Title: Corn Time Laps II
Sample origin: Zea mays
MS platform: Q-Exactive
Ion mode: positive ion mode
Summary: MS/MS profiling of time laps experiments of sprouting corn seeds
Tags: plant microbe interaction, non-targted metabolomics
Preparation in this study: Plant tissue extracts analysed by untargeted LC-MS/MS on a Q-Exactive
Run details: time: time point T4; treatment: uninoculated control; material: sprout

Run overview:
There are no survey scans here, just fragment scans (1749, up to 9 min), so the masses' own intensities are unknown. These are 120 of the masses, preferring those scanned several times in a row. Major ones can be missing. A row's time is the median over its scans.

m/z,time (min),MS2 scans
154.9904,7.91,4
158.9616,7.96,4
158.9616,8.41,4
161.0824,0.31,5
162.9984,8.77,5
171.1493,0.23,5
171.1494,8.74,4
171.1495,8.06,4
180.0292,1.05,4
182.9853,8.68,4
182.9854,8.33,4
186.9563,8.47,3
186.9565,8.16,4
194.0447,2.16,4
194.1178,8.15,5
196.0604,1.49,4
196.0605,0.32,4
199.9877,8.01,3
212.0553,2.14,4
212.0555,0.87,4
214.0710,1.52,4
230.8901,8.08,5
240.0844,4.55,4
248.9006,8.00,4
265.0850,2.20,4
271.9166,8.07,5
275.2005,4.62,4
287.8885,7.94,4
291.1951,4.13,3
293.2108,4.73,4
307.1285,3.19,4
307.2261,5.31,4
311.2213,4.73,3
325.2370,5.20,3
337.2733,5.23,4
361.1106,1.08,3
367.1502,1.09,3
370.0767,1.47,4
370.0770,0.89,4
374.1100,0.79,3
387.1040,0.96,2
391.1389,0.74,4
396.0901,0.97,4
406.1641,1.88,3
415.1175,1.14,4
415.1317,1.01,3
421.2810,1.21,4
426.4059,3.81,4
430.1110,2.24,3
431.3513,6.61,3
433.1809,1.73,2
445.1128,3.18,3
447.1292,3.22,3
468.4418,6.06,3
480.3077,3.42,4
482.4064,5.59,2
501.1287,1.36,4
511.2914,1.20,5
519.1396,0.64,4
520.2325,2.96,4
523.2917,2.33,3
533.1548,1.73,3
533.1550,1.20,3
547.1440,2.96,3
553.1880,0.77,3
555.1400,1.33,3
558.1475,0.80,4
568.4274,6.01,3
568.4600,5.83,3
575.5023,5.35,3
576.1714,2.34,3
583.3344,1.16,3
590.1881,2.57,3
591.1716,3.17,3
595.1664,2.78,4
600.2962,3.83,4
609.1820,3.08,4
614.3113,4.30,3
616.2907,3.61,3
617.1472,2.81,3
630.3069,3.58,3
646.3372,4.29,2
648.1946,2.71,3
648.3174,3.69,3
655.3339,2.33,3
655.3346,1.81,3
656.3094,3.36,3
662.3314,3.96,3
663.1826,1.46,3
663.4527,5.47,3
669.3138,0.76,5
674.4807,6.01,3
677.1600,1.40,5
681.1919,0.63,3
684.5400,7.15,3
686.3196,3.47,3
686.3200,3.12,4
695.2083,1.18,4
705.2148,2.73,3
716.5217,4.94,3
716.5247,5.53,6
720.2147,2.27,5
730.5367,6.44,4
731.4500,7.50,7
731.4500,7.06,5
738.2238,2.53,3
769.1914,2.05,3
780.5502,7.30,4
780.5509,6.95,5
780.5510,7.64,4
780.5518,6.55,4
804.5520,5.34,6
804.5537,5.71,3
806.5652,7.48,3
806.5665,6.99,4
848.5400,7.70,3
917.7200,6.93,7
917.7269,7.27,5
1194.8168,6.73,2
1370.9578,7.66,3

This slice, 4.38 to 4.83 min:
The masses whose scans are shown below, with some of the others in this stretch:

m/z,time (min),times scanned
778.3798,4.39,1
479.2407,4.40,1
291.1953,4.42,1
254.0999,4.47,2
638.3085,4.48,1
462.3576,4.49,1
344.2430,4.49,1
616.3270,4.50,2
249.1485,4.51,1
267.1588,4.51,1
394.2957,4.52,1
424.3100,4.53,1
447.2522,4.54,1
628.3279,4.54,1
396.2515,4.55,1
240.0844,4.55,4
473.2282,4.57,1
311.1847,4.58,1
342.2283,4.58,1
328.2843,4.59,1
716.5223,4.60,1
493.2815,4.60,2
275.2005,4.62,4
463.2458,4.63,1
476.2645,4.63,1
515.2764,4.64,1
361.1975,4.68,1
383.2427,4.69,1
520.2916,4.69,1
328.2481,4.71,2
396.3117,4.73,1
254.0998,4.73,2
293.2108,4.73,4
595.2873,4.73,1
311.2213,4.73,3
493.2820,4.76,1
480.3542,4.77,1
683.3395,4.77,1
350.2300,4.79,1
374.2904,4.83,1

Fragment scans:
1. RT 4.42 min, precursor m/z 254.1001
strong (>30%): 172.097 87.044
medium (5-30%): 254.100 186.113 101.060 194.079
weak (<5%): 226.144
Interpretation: [M+Na]+ of C10H17NO5; best candidate, uncertain: 2-[acetyl(2-acetyloxyethyl)amino]ethyl acetate, CC(=O)OCCN(CCOC(C)=O)C(C)=O. Confidence 0.65. Likely class: Carboxylic acids and derivatives.
Possible structures for C10H17NO5 [M+Na]+ (probability):
  2-[acetyl(2-acetyloxyethyl)amino]ethyl acetate, CC(=O)OCCN(CCOC(C)=O)C(C)=O: 0.65
  something else: 0.35
Assigned peaks:
  87.044: C4H7O2+
  101.060: C5H9O2+
  172.097: C8H14NO3+ (loss of C2H3NaO2)
  186.113: C9H16NO3+ (loss of CHNaO2)
  194.079: C8H13NNaO3+ (loss of C2H4O2)
  254.100: C10H17NNaO5+ (precursor)

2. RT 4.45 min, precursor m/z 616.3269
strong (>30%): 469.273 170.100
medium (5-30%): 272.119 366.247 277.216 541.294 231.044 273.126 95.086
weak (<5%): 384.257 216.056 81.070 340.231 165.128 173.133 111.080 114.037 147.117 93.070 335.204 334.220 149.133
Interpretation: Best ion formula, uncertain: C29H50N3O9S+. A better scan would help confirm this. Confidence 0.68.
Assigned peaks:
  81.070: C6H9+
  95.086: C7H11+
  170.100: C9H16NS+
  272.119: C18H14N3+
  277.216: C18H29O2+
  366.247: C21H36NO2S+
  469.273: C24H41N2O5S+
  541.294: C27H45N2O7S+ (loss of C2H5NO2)

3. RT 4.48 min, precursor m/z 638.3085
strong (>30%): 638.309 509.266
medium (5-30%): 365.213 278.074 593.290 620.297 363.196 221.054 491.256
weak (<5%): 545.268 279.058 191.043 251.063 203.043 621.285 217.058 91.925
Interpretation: Precursor loses CH3NO to 593.290, C5H7NO3 to 509.266. Candidate ion formulas, none certain: C32H49NO10P+ 0.79. Top candidate: [M+H]+ of C32H48NO10P. If C32H49NO10P+: fragment formulas: 620.297 C32H47NO9P+, 593.290 C31H46O9P+, 509.266 C27H42O7P+, 491.256 C27H40O6P+, 365.213 C24H29O3+, 363.196 C24H27O3+. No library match.

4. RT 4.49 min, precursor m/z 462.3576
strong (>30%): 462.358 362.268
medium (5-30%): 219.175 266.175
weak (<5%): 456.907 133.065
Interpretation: Likely formula C28H47NO4 ([M+H]+, ion C28H48NO4+). Confidence 0.96.
Possible structures for C28H47NO4 [M+H]+ (probability):
  CC(C)(C)c1cc(CCC(=O)OCCN2C(C)(C)CC(O)CC2(C)C)cc(C(C)(C)C)c1O (in silico): 0.21
  CC(C)(C)c1cc(CCC(=O)OC2CC(C)(C)N(CCO)C(C)(C)C2)cc(C(C)(C)C)c1O: 0.04
  CCCCc1cc(CCC(=O)OCCN2C(C)(C)CC(O)CC2(C)C)cc(CCCC)c1O: 0.04
  something else: 0.71
Assigned peaks:
  133.065: C9H9O+
  219.175: C15H23O+
  266.175: C15H24NO3+
  362.268: C22H36NO3+
  462.358: C28H48NO4+ (precursor)

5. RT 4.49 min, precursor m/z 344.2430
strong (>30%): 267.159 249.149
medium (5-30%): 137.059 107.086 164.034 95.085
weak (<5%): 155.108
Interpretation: Likely formula C18H30O5 ([M+NH4]+, ion C18H34NO5+). Confidence 0.84.
Assigned peaks:
  95.085: C7H11+
  107.086: C8H11+
  137.059: C8H9O2+
  249.149: C15H21O3+
  267.159: C15H23O4+

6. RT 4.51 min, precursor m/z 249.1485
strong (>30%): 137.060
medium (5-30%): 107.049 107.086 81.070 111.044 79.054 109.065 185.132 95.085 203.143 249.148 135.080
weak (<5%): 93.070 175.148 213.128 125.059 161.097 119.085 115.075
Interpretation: The ion is C15H21O3+. Confidence 1.00.
Assigned peaks:
  79.054: C6H7+
  81.070: C6H9+
  93.070: C7H9+
  95.085: C7H11+
  107.049: C7H7O+
  107.086: C8H11+
  109.065: C7H9O+
  111.044: C6H7O2+
  135.080: C9H11O+
  137.060: C8H9O2+
  185.132: C14H17+ (loss of CH2O2 + H2O)
  203.143: C14H19O+ (loss of CH2O2)
  249.148: C15H21O3+ (precursor)

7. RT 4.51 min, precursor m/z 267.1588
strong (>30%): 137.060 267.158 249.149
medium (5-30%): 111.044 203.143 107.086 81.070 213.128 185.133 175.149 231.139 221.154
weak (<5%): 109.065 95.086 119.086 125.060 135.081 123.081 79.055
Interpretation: The ion is C15H23O4+. Confidence 1.00.
Assigned peaks:
  81.070: C6H9+
  107.086: C8H11+
  109.065: C7H9O+
  111.044: C6H7O2+
  137.060: C8H9O2+
  175.149: C13H19+ (loss of C2H4O4)
  185.133: C14H17+
  203.143: C14H19O+ (loss of CH2O2 + H2O)
  213.128: C15H17O+ (loss of 3 H2O)
  221.154: C14H21O2+ (loss of CH2O2)
  231.139: C15H19O2+ (loss of 2 H2O)
  249.149: C15H21O3+ (loss of H2O)
  267.158: C15H23O4+ (precursor)

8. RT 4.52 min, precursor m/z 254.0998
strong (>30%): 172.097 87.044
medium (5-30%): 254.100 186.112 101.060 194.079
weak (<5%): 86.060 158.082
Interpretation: [M+Na]+ of C10H17NO5; best candidate, uncertain: 2-[acetyl(2-acetyloxyethyl)amino]ethyl acetate, CC(=O)OCCN(CCOC(C)=O)C(C)=O. Confidence 0.65. Likely class: Carboxylic acids and derivatives.
Possible structures for C10H17NO5 [M+Na]+ (probability):
  2-[acetyl(2-acetyloxyethyl)amino]ethyl acetate, CC(=O)OCCN(CCOC(C)=O)C(C)=O: 0.65
  something else: 0.35
Assigned peaks:
  86.060: C4H8NO+
  87.044: C4H7O2+
  101.060: C5H9O2+
  172.097: C8H14NO3+ (loss of C2H3NaO2)
  186.112: C9H16NO3+ (loss of CHNaO2)
  194.079: C8H13NNaO3+ (loss of C2H4O2)
  254.100: C10H17NNaO5+ (precursor)

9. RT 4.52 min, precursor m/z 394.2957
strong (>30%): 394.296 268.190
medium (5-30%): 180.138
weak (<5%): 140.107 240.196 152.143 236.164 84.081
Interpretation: Precursor ion composition C23H40NO4+; no structure assigned.
Assigned peaks:
  140.107: C8H14NO+
  180.138: C11H18NO+
  268.190: C15H26NO3+
  394.296: C23H40NO4+ (precursor)

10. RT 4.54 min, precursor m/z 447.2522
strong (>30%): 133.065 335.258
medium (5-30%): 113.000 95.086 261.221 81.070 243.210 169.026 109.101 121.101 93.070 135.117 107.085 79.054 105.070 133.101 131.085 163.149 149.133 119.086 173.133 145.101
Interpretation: Best ion formula, uncertain: C22H40O7P+. Confidence 0.54.
Possible structures for C22H39O7P [M+H]+ (probability):
  CCC=CCC=CCC=CCCCCCCCC(=O)OCC(O)COP(=O)(O)OC (in silico): 0.17
  something else: 0.83
Assigned peaks:
  79.054: C6H7+
  81.070: C6H9+
  93.070: C7H9+
  95.086: C7H11+
  105.070: C8H9+
  107.085: C8H11+
  109.101: C8H13+
  113.000: CH6O4P+
  119.086: C9H11+
  121.101: C9H13+
  131.085: C10H11+
  133.065: C9H9O+
  133.101: C10H13+
  135.117: C10H15+
  145.101: C11H13+
  149.133: C11H17+
  163.149: C12H19+
  169.026: C4H10O5P+
  173.133: C13H17+
  243.210: C18H27+
  261.221: C18H29O+
  335.258: C21H35O3+

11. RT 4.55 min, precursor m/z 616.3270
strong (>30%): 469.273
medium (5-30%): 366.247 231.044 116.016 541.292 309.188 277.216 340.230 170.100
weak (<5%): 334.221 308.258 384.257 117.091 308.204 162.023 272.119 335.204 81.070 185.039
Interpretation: Best ion formula, uncertain: C29H50N3O9S+. A better scan would help confirm this. Confidence 0.67.
Assigned peaks:
  116.016: C4H6NOS+
  170.100: C9H16NS+
  277.216: C18H29O2+
  309.188: C18H29O2S+
  340.230: C19H34NO2S+
  469.273: C24H41N2O5S+

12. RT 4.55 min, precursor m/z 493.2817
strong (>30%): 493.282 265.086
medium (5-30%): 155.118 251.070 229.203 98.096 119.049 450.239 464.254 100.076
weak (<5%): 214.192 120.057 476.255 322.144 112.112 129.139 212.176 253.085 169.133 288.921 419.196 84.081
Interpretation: [M+H]+ of C28H36N4O4; a weak lead is O=C1C2c3cc(ccc3OC2c2ccc(O)cc2)C2CC(O)=NCCCN1CCCCNCCCN2 or something close to it. Confidence 0.52.
Possible structures for C28H36N4O4 [M+H]+ (probability):
  O=C1C2c3cc(ccc3OC2c2ccc(O)cc2)C2CC(O)=NCCCN1CCCCNCCCN2: 0.35
  O=C1CC2NCCCNCCCCN(CCCN1)C(=O)C=Cc1ccc(O)c(c1)Oc1ccc2cc1: 0.12
  O=C1CC2NCCCNCCCCN(CCCN1)C(=O)C1c3c(cccc32)OC1c1ccc(O)cc1: 0.11
  O=C1CC2NCCCCNCCCN(CCCN1)C(=O)C1c3cc2ccc3OC1c1ccc(O)cc1: 0.06
  something else: 0.36
Assigned peaks:
  84.081: C5H10N+
  98.096: C6H12N+
  100.076: C5H10NO+
  112.112: C7H14N+
  119.049: C8H7O+
  120.057: C8H8O+•
  129.139: C7H17N2+
  155.118: C8H15N2O+
  169.133: C9H17N2O+
  212.176: C11H22N3O+
  214.192: C11H24N3O+
  229.203: C11H25N4O+
  251.070: C16H11O3+
  253.085: C16H13O3+
  265.086: C17H13O3+
  322.144: C20H20NO3+
  419.196: C25H27N2O4+ (loss of C3H10N2)
  450.239: C26H32N3O4+ (loss of C2H5N)
  464.254: C27H34N3O4+ (loss of CH3N)
  476.255: C28H34N3O4+ (loss of NH3)
  493.282: C28H37N4O4+ (precursor)

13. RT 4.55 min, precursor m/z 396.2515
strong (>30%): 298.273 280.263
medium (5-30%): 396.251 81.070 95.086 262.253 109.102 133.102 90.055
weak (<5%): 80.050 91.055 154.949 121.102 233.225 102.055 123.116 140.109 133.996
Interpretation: Likely formula C18H38NO6P ([M+H]+, ion C18H39NO6P+). Confidence 0.76.
Assigned peaks:
  81.070: C6H9+
  90.055: C3H8NO2+
  95.086: C7H11+
  109.102: C8H13+
  133.102: C10H13+
  298.273: C18H36NO2+ (loss of H3PO4)
  396.251: C18H39NO6P+ (precursor)

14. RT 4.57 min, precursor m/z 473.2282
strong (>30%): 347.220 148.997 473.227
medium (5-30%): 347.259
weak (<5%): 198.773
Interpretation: Best ion formula, uncertain: C21H39NaO8P+. Confidence 0.52.
Possible structures for C21H39O8P [M+Na]+ (probability):
  CCC=CCCCCCCCC(=O)OC(COC(=O)CCC)COP(=O)(O)OCC: 0.43
  something else: 0.57
Assigned peaks:
  148.997: C2H7NaO4P+
  347.220: C19H32NaO4+
  473.227: C21H39NaO8P+ (precursor)

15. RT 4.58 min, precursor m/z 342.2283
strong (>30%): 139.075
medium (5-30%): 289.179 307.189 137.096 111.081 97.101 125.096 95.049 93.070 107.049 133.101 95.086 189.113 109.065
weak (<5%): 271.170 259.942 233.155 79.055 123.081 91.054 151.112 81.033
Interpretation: Best ion formula, uncertain: C18H32NO5+. Confidence 0.82.
Assigned peaks:
  93.070: C7H9+
  95.049: C6H7O+
  95.086: C7H11+
  97.101: C7H13+
  107.049: C7H7O+
  109.065: C7H9O+
  111.081: C7H11O+
  125.096: C8H13O+
  133.101: C10H13+
  137.096: C9H13O+
  139.075: C8H11O2+
  189.113: C9H17O4+
  271.170: C18H23O2+
  289.179: C18H25O3+ (loss of 2 H2O + NH3)
  307.189: C18H27O4+ (loss of H2O + NH3)

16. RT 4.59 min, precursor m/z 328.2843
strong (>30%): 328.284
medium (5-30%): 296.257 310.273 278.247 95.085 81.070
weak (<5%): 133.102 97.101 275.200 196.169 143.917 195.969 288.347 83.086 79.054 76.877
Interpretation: The ion is C19H38NO3+. Confidence 1.00.
Possible structures for C19H37NO3 [M+H]+ (probability):
  methyl 12-(5-hydroxy-6-methylpiperidin-2-yl)dodecanoate, COC(=O)CCCCCCCCCCCC1CCC(O)C(C)N1: 0.08
  CCCCCCC(O)CC1NC1CCCCCCCC(=O)OC: 0.03
  something else: 0.89
Assigned peaks:
  79.054: C6H7+
  81.070: C6H9+
  83.086: C6H11+
  95.085: C7H11+
  97.101: C7H13+
  133.102: C10H13+
  196.169: C12H22NO+
  278.247: C18H32NO+
  296.257: C18H34NO2+ (loss of CH4O)
  310.273: C19H36NO2+ (loss of H2O)
  328.284: C19H38NO3+ (precursor)

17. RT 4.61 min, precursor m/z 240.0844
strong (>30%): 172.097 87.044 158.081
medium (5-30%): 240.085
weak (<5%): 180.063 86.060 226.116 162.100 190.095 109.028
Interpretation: Likely formula C9H15NO5 ([M+Na]+, ion C9H15NNaO5+). Another ion of the same compound would help confirm this. Confidence 0.92.
Assigned peaks:
  87.044: C4H7O2+
  158.081: C7H12NO3+ (loss of C2H3NaO2)
  172.097: C8H14NO3+ (loss of CHNaO2)
  240.085: C9H15NNaO5+ (precursor)

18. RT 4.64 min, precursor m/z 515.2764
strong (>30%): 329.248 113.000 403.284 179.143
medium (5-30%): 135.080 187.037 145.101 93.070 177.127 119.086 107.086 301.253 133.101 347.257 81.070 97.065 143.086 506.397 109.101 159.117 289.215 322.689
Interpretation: Low-mass fragments fit 159.117 C12H15+, 145.101 C11H13+, 143.086 C11H11+, 133.101 C10H13+, 119.086 C9H11+, 109.101 C8H13+, 107.086 C8H11+, 97.065 C6H9O+, 93.070 C7H9+, 81.070 C6H9+. Candidate ion formulas, none certain: C26H44O8P+ 0.31. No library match.

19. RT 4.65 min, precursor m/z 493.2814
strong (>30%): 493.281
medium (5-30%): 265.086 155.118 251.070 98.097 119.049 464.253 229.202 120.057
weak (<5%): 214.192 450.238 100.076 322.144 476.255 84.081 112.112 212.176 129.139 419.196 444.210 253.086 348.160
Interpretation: [M+H]+ of C28H36N4O4; a weak lead is O=C1C2c3cc(ccc3OC2c2ccc(O)cc2)C2CC(O)=NCCCN1CCCCNCCCN2 or something close to it. Confidence 0.52.
Possible structures for C28H36N4O4 [M+H]+ (probability):
  O=C1C2c3cc(ccc3OC2c2ccc(O)cc2)C2CC(O)=NCCCN1CCCCNCCCN2: 0.35
  O=C1CC2NCCCNCCCCN(CCCN1)C(=O)C=Cc1ccc(O)c(c1)Oc1ccc2cc1: 0.12
  O=C1CC2NCCCNCCCCN(CCCN1)C(=O)C1c3c(cccc32)OC1c1ccc(O)cc1: 0.11
  O=C1CC2NCCCCNCCCN(CCCN1)C(=O)C1c3cc2ccc3OC1c1ccc(O)cc1: 0.06
  something else: 0.36
Assigned peaks:
  84.081: C5H10N+
  98.097: C6H12N+
  100.076: C5H10NO+
  112.112: C7H14N+
  119.049: C8H7O+
  120.057: C8H8O+•
  129.139: C7H17N2+
  155.118: C8H15N2O+
  212.176: C11H22N3O+
  214.192: C11H24N3O+
  229.202: C11H25N4O+
  251.070: C16H11O3+
  253.086: C16H13O3+
  265.086: C17H13O3+
  322.144: C20H20NO3+
  348.160: C22H22NO3+
  419.196: C25H27N2O4+ (loss of C3H10N2)
  450.238: C26H32N3O4+ (loss of C2H5N)
  464.253: C27H34N3O4+ (loss of CH3N)
  476.255: C28H34N3O4+ (loss of NH3)
  493.281: C28H37N4O4+ (precursor)

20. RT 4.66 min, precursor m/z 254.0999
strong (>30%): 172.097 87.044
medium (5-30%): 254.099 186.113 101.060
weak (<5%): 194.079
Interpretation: [M+Na]+ of C10H17NO5; best candidate, uncertain: 2-[acetyl(2-acetyloxyethyl)amino]ethyl acetate, CC(=O)OCCN(CCOC(C)=O)C(C)=O. Confidence 0.65. Likely class: Carboxylic acids and derivatives.
Possible structures for C10H17NO5 [M+Na]+ (probability):
  2-[acetyl(2-acetyloxyethyl)amino]ethyl acetate, CC(=O)OCCN(CCOC(C)=O)C(C)=O: 0.65
  something else: 0.35
Assigned peaks:
  87.044: C4H7O2+
  101.060: C5H9O2+
  172.097: C8H14NO3+ (loss of C2H3NaO2)
  186.113: C9H16NO3+ (loss of CHNaO2)
  194.079: C8H13NNaO3+ (loss of C2H4O2)
  254.099: C10H17NNaO5+ (precursor)

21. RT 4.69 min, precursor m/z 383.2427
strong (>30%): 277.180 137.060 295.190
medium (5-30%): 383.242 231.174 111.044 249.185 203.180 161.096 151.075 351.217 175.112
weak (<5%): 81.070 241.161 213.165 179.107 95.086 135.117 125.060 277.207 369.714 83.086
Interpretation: Likely formula C21H34O6 ([M+H]+, ion C21H35O6+). Confidence 0.79.
Assigned peaks:
  81.070: C6H9+
  95.086: C7H11+
  111.044: C6H7O2+
  137.060: C8H9O2+
  151.075: C9H11O2+
  161.096: C11H13O+
  175.112: C12H15O+
  179.107: C11H15O2+
  203.180: C15H23+
  231.174: C16H23O+
  249.185: C16H25O2+
  277.180: C17H25O3+
  295.190: C17H27O4+ (loss of C4H8O2)
  351.217: C20H31O5+ (loss of CH4O)
  383.242: C21H35O6+ (precursor)

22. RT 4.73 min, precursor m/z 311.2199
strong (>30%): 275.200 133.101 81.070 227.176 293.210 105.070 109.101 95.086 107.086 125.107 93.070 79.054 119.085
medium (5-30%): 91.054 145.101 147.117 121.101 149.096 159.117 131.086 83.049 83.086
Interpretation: The ion is C18H31O4+. Confidence 1.00. Likely class: Fatty Acyls.
Assigned peaks:
  79.054: C6H7+
  81.070: C6H9+
  83.049: C5H7O+
  83.086: C6H11+
  91.054: C7H7+
  93.070: C7H9+
  95.086: C7H11+
  105.070: C8H9+
  107.086: C8H11+
  109.101: C8H13+
  119.085: C9H11+
  121.101: C9H13+
  131.086: C10H11+
  133.101: C10H13+
  145.101: C11H13+
  147.117: C11H15+
  149.096: C10H13O+
  159.117: C12H15+
  275.200: C18H27O2+ (loss of 2 H2O)
  293.210: C18H29O3+ (loss of H2O)

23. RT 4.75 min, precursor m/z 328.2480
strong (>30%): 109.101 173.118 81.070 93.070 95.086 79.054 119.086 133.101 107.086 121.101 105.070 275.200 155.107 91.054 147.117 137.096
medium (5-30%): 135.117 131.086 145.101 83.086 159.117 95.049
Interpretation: Likely formula C18H30O4 ([M+NH4]+, ion C18H34NO4+). Confidence 0.99.
Assigned peaks:
  79.054: C6H7+
  81.070: C6H9+
  83.086: C6H11+
  91.054: C7H7+
  93.070: C7H9+
  95.049: C6H7O+
  95.086: C7H11+
  105.070: C8H9+
  107.086: C8H11+
  109.101: C8H13+
  119.086: C9H11+
  121.101: C9H13+
  131.086: C10H11+
  133.101: C10H13+
  135.117: C10H15+
  137.096: C9H13O+
  145.101: C11H13+
  147.117: C11H15+
  155.107: C9H15O2+
  159.117: C12H15+
  173.118: C9H17O3+
  275.200: C18H27O2+ (loss of 2 H2O + NH3)

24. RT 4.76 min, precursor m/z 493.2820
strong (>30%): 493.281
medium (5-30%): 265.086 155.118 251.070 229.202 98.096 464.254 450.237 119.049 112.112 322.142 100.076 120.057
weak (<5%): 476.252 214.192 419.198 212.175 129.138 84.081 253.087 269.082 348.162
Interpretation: [M+H]+ of C28H36N4O4; a weak lead is O=C1C2c3cc(ccc3OC2c2ccc(O)cc2)C2CC(O)=NCCCN1CCCCNCCCN2 or something close to it. Confidence 0.52.
Possible structures for C28H36N4O4 [M+H]+ (probability):
  O=C1C2c3cc(ccc3OC2c2ccc(O)cc2)C2CC(O)=NCCCN1CCCCNCCCN2: 0.35
  O=C1CC2NCCCNCCCCN(CCCN1)C(=O)C=Cc1ccc(O)c(c1)Oc1ccc2cc1: 0.12
  O=C1CC2NCCCNCCCCN(CCCN1)C(=O)C1c3c(cccc32)OC1c1ccc(O)cc1: 0.11
  O=C1CC2NCCCCNCCCN(CCCN1)C(=O)C1c3cc2ccc3OC1c1ccc(O)cc1: 0.06
  something else: 0.36
Assigned peaks:
  84.081: C5H10N+
  98.096: C6H12N+
  100.076: C5H10NO+
  112.112: C7H14N+
  119.049: C8H7O+
  120.057: C8H8O+•
  129.138: C7H17N2+
  155.118: C8H15N2O+
  212.175: C11H22N3O+
  214.192: C11H24N3O+
  229.202: C11H25N4O+
  251.070: C16H11O3+
  253.087: C16H13O3+
  265.086: C17H13O3+
  419.198: C25H27N2O4+ (loss of C3H10N2)
  450.237: C26H32N3O4+ (loss of C2H5N)
  464.254: C27H34N3O4+ (loss of CH3N)
  493.281: C28H37N4O4+ (precursor)

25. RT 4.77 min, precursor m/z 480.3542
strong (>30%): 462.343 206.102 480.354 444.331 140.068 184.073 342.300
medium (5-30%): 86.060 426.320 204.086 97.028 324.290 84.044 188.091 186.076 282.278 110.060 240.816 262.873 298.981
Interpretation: Level 4: C24H49NO8 | [M+H]+.
Assigned peaks:
  84.044: C4H6NO+
  86.060: C4H8NO+
  97.028: C5H5O2+
  110.060: C6H8NO+
  204.086: C8H14NO5+
  206.102: C8H16NO5+
  282.278: C18H36NO+
  342.300: C20H40NO3+
  426.320: C24H44NO5+ (loss of 3 H2O)
  444.331: C24H46NO6+ (loss of 2 H2O)
  462.343: C24H48NO7+ (loss of H2O)
  480.354: C24H50NO8+ (precursor)

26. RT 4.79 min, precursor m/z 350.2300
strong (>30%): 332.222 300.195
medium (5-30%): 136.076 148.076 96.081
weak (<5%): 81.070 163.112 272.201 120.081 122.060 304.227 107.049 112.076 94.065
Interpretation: The ion is C18H33NNaO4+. Another ion of the same compound would help confirm this.

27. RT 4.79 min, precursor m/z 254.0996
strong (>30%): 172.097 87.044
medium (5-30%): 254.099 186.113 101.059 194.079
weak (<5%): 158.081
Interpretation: [M+Na]+ of C10H17NO5; best candidate, uncertain: 2-[acetyl(2-acetyloxyethyl)amino]ethyl acetate, CC(=O)OCCN(CCOC(C)=O)C(C)=O. Confidence 0.65. Likely class: Carboxylic acids and derivatives.
Possible structures for C10H17NO5 [M+Na]+ (probability):
  2-[acetyl(2-acetyloxyethyl)amino]ethyl acetate, CC(=O)OCCN(CCOC(C)=O)C(C)=O: 0.65
  something else: 0.35
Assigned peaks:
  87.044: C4H7O2+
  101.059: C5H9O2+
  172.097: C8H14NO3+ (loss of C2H3NaO2)
  186.113: C9H16NO3+ (loss of CHNaO2)
  194.079: C8H13NNaO3+ (loss of C2H4O2)
  254.099: C10H17NNaO5+ (precursor)

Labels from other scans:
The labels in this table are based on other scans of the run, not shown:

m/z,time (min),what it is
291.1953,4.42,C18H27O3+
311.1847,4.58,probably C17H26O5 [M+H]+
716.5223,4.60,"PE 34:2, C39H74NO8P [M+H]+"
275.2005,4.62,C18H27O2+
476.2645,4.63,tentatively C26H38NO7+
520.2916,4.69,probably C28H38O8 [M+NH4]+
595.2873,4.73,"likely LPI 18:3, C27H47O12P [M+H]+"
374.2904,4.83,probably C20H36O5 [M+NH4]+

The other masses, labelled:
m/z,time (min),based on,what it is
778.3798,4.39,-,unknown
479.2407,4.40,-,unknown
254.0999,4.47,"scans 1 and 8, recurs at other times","tentatively 2-[acetyl(2-acetyloxyethyl)amino]ethyl acetate, C10H17NO5 [M+Na]+, usually a lab contaminant (perhaps background, or a peak's tail)"
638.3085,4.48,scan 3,unknown
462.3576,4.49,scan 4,probably C28H47NO4 [M+H]+
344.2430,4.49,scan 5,probably C18H30O5 [M+NH4]+
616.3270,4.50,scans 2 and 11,tentatively C29H50N3O9S+
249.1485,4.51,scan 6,C15H21O3+
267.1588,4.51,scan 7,C15H23O4+
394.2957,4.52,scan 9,C23H40NO4+
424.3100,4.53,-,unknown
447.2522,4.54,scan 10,tentatively C22H40O7P+
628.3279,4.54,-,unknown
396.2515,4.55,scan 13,probably C18H38NO6P [M+H]+
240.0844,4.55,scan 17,probably C9H15NO5 [M+Na]+
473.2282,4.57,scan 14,tentatively C21H39NaO8P+
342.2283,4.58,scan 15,tentatively C18H32NO5+
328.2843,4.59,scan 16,C19H38NO3+
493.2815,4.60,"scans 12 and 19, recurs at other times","tentatively O=C1C2c3cc(ccc3OC2c2ccc(O)cc2)C2CC(O)=NCCCN1CCCCNCCCN2 or an isomer, C28H36N4O4 [M+H]+ (perhaps background, or a peak's tail)"
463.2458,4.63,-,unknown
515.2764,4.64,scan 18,unknown
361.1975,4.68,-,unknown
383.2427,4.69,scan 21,probably C21H34O6 [M+H]+
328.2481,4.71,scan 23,probably C18H30O4 [M+NH4]+
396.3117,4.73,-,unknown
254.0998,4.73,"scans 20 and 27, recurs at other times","tentatively 2-[acetyl(2-acetyloxyethyl)amino]ethyl acetate, C10H17NO5 [M+Na]+, usually a lab contaminant (perhaps background, or a peak's tail)"
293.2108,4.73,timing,probably [M+H-H2O]+ of the molecule that gives 328.2481 (C18H30O4)
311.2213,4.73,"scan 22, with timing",probably [M+H]+ of the molecule that gives 328.2481 (C18H30O4)
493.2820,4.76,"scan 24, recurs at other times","tentatively O=C1C2c3cc(ccc3OC2c2ccc(O)cc2)C2CC(O)=NCCCN1CCCCNCCCN2 or an isomer, C28H36N4O4 [M+H]+ (perhaps background, or a peak's tail)"
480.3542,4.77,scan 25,probably C24H49NO8 [M+H]+
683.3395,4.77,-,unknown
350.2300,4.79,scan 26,probably C18H33NNaO4+

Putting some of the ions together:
- At 4.71 min, 3 masses probably come from one molecule, C18H30O4: 328.2481 [M+NH4]+, 311.2213 [M+H]+ and 293.2108 [M+H-H2O]+.